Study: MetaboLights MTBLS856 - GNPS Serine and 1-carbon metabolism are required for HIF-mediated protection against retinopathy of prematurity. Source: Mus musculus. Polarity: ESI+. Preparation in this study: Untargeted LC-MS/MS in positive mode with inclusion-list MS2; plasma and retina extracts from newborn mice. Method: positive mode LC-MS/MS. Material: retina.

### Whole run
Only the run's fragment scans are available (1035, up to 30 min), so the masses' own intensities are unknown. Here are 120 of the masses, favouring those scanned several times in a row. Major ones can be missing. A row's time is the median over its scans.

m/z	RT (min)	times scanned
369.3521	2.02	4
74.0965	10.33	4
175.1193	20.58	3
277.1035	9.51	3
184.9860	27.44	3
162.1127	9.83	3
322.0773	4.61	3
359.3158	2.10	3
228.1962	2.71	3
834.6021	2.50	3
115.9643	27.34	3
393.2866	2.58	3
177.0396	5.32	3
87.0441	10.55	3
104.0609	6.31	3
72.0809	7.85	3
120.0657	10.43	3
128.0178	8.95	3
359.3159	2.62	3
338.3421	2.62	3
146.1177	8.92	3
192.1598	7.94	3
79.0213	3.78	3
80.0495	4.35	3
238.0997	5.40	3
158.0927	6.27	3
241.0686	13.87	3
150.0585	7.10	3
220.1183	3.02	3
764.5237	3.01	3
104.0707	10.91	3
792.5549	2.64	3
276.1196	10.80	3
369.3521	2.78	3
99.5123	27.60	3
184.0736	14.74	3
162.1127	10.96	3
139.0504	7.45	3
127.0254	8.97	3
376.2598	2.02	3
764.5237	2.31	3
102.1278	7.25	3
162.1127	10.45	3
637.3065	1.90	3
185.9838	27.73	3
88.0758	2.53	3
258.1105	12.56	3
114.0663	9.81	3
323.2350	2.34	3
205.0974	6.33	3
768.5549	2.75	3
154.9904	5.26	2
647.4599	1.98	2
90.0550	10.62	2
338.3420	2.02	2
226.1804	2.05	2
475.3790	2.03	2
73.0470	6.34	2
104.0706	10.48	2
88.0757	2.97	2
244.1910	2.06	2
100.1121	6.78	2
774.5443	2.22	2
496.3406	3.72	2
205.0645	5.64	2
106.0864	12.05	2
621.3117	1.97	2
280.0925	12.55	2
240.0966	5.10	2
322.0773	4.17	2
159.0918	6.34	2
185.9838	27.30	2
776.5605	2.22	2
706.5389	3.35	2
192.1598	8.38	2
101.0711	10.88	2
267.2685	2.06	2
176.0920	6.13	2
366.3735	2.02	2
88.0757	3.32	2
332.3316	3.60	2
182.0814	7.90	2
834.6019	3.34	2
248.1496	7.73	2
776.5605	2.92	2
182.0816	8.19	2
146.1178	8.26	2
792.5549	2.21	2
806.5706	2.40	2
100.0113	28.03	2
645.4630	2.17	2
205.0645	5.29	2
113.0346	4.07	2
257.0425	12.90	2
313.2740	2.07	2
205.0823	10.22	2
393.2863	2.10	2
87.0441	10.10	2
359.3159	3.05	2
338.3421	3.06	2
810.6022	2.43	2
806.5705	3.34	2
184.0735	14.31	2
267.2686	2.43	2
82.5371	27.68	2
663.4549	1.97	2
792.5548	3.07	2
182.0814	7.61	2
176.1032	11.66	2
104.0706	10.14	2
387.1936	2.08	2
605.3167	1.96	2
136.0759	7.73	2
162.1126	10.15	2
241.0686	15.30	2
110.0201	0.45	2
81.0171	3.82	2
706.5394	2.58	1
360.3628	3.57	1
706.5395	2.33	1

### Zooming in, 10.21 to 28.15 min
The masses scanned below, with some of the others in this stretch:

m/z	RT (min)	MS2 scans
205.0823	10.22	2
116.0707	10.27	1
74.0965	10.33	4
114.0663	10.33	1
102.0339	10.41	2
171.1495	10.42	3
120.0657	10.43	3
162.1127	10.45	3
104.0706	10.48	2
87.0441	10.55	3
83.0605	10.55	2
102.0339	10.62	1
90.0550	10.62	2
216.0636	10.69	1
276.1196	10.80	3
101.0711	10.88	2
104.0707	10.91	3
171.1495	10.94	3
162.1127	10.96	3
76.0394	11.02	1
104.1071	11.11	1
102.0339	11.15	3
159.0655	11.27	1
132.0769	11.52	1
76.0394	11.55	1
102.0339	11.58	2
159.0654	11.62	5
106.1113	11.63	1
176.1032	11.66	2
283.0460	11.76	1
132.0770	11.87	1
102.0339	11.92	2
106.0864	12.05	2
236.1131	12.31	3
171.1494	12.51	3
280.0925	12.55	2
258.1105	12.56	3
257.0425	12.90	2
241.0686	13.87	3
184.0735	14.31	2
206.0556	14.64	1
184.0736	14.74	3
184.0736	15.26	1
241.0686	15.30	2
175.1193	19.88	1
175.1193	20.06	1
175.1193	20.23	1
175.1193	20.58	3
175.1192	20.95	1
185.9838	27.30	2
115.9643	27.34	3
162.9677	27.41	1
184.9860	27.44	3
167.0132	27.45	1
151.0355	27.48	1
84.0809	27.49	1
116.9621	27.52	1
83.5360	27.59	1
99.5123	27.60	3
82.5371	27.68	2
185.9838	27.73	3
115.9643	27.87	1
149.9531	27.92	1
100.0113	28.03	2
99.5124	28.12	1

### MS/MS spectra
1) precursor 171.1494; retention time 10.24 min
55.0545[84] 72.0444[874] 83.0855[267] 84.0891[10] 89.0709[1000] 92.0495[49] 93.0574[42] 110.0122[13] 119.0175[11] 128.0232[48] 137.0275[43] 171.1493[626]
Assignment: C9H19N2O+; most likely C9H18N2O as [M+H]+. No structure assigned. (p = 0.90).
Possible structures for C9H18N2O [M+H]+ (probability):
- 3-Cyclohexyl-1,1-dimethylurea, CN(C)C(=O)NC1CCCCC1, p=0.28
- none of these, p=0.72
Annotated peaks:
- m/z 55.0545 C4H7+
- m/z 72.0444 C3H6NO+
- m/z 83.0855 C6H11+
- m/z 89.0709 C3H9N2O+
- m/z 92.0495 C6H6N+
- m/z 171.1493 C9H19N2O+ precursor

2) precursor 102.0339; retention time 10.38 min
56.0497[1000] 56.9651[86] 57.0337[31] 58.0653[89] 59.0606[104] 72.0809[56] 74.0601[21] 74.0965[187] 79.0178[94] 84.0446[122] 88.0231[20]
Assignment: Unassigned.

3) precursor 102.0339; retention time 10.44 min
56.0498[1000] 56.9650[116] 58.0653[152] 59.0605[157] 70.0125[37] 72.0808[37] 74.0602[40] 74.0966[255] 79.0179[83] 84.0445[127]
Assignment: No annotation.

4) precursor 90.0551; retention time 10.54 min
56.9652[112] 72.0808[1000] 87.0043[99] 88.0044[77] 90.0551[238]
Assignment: Best ion formula, uncertain: C3H8NO2+. Some main peaks are unassigned, so the spectrum may be mixed.

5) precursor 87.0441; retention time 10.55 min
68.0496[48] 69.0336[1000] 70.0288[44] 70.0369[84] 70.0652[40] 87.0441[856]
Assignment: C4H7O2+; most likely C4H6O2 as [M+H]+. No structure assigned. A better scan would help confirm this. (p = 0.93).
Possible structures for C4H6O2 [M+H]+ (probability):
- Crotonic acid, CC=CC(=O)O, p=0.10
- gamma-Butyrolactone, O=C1CCCO1, p=0.05
- beta-Butyrolactone, CC1CC(=O)O1, p=0.05
- Cyclopropane carboxylic acid, O=C(O)C1CC1, p=0.03
- none of these, p=0.77
Annotated peaks:
- m/z 69.0336 C4H5O+
- m/z 87.0441 C4H7O2+ precursor

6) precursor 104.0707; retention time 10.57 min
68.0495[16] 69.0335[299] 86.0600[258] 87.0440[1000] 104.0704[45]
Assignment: Likely gamma-Aminobutyric acid, NCCCC(=O)O (C4H9NO2, [M+H]+). (p = 0.75).
Possible structures for C4H9NO2 [M+H]+ (probability):
- gamma-Aminobutyric acid, NCCCC(=O)O, p=0.75
- none of these, p=0.25
Annotated peaks:
- m/z 69.0335 C4H5O+
- m/z 86.0600 C4H8NO+
- m/z 87.0440 C4H7O2+
- m/z 104.0704 C4H10NO2+ precursor

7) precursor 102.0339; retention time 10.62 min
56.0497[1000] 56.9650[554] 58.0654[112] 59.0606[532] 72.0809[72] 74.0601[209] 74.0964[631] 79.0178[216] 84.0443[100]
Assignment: No annotation.

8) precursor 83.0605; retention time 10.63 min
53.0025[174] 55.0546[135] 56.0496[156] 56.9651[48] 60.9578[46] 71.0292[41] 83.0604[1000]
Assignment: C4H7N2+; most likely C4H6N2 as [M+H]+. No structure assigned.

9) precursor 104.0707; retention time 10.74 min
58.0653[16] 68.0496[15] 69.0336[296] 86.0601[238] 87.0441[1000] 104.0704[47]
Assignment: Likely gamma-Aminobutyric acid, NCCCC(=O)O (C4H9NO2, [M+H]+). (p = 0.75).
Possible structures for C4H9NO2 [M+H]+ (probability):
- gamma-Aminobutyric acid, NCCCC(=O)O, p=0.75
- none of these, p=0.25
Annotated peaks:
- m/z 69.0336 C4H5O+
- m/z 86.0601 C4H8NO+
- m/z 87.0441 C4H7O2+
- m/z 104.0704 C4H10NO2+ precursor

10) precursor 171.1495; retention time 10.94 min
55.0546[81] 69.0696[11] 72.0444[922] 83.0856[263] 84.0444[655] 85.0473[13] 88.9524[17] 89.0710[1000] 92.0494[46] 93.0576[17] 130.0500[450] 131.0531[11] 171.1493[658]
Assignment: [M+H]+ of C9H18N2O; a weak lead is 3-Cyclohexyl-1,1-dimethylurea, CN(C)C(=O)NC1CCCCC1 or something close to it. (p = 0.55).
Possible structures for C9H18N2O [M+H]+ (probability):
- 3-Cyclohexyl-1,1-dimethylurea, CN(C)C(=O)NC1CCCCC1, p=0.40
- none of these, p=0.60
Annotated peaks:
- m/z 55.0546 C4H7+
- m/z 72.0444 C3H6NO+
- m/z 83.0856 C6H11+
- m/z 84.0444 C4H6NO+
- m/z 89.0710 C3H9N2O+
- m/z 92.0494 C6H6N+
- m/z 171.1493 C9H19N2O+ precursor

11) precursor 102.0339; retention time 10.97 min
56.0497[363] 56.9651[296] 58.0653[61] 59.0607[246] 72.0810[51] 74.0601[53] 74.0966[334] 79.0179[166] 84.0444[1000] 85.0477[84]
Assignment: Unassigned.

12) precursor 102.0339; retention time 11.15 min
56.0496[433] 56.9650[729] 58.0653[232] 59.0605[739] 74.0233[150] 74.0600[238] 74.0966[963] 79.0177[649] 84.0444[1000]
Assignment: Not annotated.

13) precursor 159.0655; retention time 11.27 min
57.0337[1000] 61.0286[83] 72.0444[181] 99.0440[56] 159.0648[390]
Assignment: C7H11O4+; most likely C7H10O4 as [M+H]+. No structure assigned. (p = 0.89).
Possible structures for C7H10O4 [M+H]+ (probability):
- [(E)-3-acetyloxyprop-2-enyl] acetate, CC(=O)OC=CCOC(C)=O, p=0.11
- none of these, p=0.89
Annotated peaks:
- m/z 57.0337 C3H5O+
- m/z 61.0286 C2H5O2+
- m/z 99.0440 C5H7O2+
- m/z 159.0648 C7H11O4+ precursor

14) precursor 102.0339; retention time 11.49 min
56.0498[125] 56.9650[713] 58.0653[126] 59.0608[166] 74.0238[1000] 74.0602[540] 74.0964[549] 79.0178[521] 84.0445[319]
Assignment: Unknown.

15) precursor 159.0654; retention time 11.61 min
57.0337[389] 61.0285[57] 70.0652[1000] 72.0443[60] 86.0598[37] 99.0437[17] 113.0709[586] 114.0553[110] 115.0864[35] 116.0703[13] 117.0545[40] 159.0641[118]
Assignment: Small ions: 114.0553 C5H8NO2+, 113.0709 C5H9N2O+, 61.0285 C2H5O2+, 57.0337 C3H5O+.

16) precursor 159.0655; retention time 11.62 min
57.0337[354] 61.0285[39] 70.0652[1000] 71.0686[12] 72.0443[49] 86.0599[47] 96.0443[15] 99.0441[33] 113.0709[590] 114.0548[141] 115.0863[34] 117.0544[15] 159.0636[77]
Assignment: Small ions: 114.0548 C5H8NO2+, 113.0709 C5H9N2O+, 57.0337 C3H5O+.

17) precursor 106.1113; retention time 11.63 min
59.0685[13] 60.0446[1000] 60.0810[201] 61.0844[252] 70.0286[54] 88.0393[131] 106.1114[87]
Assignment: Small ions: 60.0810 C3H10N+.

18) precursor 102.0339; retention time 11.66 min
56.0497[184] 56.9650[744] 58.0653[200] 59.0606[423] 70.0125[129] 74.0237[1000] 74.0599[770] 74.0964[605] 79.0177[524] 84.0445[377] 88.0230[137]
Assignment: No confident match or formula.

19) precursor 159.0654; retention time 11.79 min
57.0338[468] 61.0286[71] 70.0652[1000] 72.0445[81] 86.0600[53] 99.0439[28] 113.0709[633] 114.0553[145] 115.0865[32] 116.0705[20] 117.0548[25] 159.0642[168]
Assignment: Small ions: 114.0553 C5H8NO2+, 113.0709 C5H9N2O+, 86.0600 C4H8NO+, 61.0286 C2H5O2+, 57.0338 C3H5O+.

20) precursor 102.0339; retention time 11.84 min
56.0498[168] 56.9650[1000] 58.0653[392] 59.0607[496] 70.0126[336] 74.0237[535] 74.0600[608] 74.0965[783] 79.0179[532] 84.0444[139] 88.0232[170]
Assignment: No annotation.

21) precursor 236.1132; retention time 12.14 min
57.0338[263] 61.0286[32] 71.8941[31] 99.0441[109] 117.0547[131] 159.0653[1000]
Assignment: Likely triacetin, CC(=O)OCC(COC(C)=O)OC(C)=O (C9H14O6, [M+NH4]+). (p = 0.78).
Possible structures for C9H14O6 [M+NH4]+ (probability):
- triacetin, CC(=O)OCC(COC(C)=O)OC(C)=O, p=0.78
- none of these, p=0.22
Annotated peaks:
- m/z 57.0338 C3H5O+
- m/z 99.0441 C5H7O2+
- m/z 117.0547 C5H9O3+
- m/z 159.0653 C7H11O4+

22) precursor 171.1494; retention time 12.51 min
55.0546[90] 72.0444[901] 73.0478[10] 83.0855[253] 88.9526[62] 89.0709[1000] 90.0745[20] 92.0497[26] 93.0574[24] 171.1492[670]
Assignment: C9H19N2O+; most likely C9H18N2O as [M+H]+. No structure assigned. (p = 0.90).
Possible structures for C9H18N2O [M+H]+ (probability):
- 3-Cyclohexyl-1,1-dimethylurea, CN(C)C(=O)NC1CCCCC1, p=0.28
- none of these, p=0.72
Annotated peaks:
- m/z 55.0546 C4H7+
- m/z 72.0444 C3H6NO+
- m/z 83.0855 C6H11+
- m/z 89.0709 C3H9N2O+
- m/z 171.1492 C9H19N2O+ precursor

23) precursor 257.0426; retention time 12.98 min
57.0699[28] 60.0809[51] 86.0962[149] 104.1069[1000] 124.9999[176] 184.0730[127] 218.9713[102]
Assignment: Neutral losses: C5H8O4 to 124.9999. Small ions: 60.0809 C3H10N+.

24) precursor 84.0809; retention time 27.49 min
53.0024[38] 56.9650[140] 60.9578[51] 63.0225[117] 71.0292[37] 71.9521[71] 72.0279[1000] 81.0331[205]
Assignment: Best ion formula, uncertain: C5H10N+. The call may need more than this one scan. Some main peaks are unassigned, so the spectrum may be mixed.

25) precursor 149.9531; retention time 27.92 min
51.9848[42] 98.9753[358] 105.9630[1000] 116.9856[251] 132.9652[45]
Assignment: Reads as inorganic or metal-containing ion. (p = 0.80)

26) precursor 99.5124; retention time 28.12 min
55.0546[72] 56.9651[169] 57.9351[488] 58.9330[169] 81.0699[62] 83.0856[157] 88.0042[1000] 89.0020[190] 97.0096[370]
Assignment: Unassigned.

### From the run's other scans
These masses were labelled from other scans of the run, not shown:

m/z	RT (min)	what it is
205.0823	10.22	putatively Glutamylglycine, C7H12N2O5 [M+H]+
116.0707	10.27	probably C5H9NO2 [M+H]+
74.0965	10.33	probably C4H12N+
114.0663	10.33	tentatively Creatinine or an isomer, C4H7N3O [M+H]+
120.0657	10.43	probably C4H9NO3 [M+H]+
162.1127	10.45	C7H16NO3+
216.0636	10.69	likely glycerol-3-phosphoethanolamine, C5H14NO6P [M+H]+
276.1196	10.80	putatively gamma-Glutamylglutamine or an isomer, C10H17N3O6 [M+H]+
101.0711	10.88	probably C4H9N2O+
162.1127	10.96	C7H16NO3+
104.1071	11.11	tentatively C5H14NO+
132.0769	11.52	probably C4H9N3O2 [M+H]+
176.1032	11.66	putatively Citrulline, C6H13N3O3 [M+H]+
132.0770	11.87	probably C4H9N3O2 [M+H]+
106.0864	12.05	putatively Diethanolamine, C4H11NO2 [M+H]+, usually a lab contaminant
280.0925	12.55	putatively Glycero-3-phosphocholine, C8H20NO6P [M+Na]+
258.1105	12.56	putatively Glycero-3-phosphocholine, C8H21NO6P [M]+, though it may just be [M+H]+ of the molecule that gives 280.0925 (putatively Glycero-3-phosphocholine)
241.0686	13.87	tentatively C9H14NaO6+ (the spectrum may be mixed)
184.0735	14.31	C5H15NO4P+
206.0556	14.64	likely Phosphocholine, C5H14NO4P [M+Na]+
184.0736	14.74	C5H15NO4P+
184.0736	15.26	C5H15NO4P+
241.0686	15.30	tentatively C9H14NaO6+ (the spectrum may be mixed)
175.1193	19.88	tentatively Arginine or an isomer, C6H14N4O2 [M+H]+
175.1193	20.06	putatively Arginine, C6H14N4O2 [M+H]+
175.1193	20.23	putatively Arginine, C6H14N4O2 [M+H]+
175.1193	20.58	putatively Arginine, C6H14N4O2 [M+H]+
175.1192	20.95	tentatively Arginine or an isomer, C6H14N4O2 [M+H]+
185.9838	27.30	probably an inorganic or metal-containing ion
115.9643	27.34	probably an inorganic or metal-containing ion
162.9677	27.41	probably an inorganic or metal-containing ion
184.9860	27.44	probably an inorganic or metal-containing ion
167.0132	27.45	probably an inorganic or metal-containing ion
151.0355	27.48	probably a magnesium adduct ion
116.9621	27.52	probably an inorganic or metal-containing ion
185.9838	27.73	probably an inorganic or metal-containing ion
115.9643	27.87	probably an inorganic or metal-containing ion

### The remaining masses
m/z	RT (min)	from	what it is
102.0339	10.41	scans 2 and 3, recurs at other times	unassigned (perhaps background, or a peak's tail)
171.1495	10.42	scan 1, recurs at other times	probably C9H18N2O [M+H]+ (perhaps background, or a peak's tail)
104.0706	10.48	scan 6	likely gamma-Aminobutyric acid, C4H9NO2 [M+H]+
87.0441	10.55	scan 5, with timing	probably [M+H-NH3]+ of the molecule that gives 104.0706 (likely gamma-Aminobutyric acid)
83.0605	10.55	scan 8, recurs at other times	probably C4H6N2 [M+H]+ (perhaps background, or a peak's tail)
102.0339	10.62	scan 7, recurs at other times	unassigned (perhaps background, or a peak's tail)
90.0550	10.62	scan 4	tentatively C3H8NO2+ (the spectrum may be mixed)
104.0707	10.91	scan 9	likely gamma-Aminobutyric acid, C4H9NO2 [M+H]+
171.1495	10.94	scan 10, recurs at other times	tentatively 3-Cyclohexyl-1,1-dimethylurea or an isomer, C9H18N2O [M+H]+ (perhaps background, or a peak's tail)
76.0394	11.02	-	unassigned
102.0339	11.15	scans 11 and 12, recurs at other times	unassigned (perhaps background, or a peak's tail)
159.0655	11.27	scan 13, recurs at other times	probably C7H10O4 [M+H]+ (perhaps background, or a peak's tail)
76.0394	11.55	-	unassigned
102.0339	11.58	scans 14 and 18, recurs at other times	unassigned (perhaps background, or a peak's tail)
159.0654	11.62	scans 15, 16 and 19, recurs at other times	unassigned (perhaps background, or a peak's tail)
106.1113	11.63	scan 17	unassigned
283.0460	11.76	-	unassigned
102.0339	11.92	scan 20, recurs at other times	unassigned (perhaps background, or a peak's tail)
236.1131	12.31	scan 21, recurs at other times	likely triacetin, C9H14O6 [M+NH4]+ (perhaps background, or a peak's tail)
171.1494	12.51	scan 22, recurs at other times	probably C9H18N2O [M+H]+ (perhaps background, or a peak's tail)
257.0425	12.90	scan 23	unassigned
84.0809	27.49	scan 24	tentatively C5H10N+ (the spectrum may be mixed)
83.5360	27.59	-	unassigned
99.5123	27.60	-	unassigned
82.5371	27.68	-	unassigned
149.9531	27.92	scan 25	probably an inorganic or metal-containing ion
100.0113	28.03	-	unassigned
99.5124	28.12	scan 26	unassigned

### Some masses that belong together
- At 10.48 min, 2 masses probably come from one molecule, likely gamma-Aminobutyric acid (C4H9NO2): 104.0706 [M+H]+ and 87.0441 [M+H-NH3]+.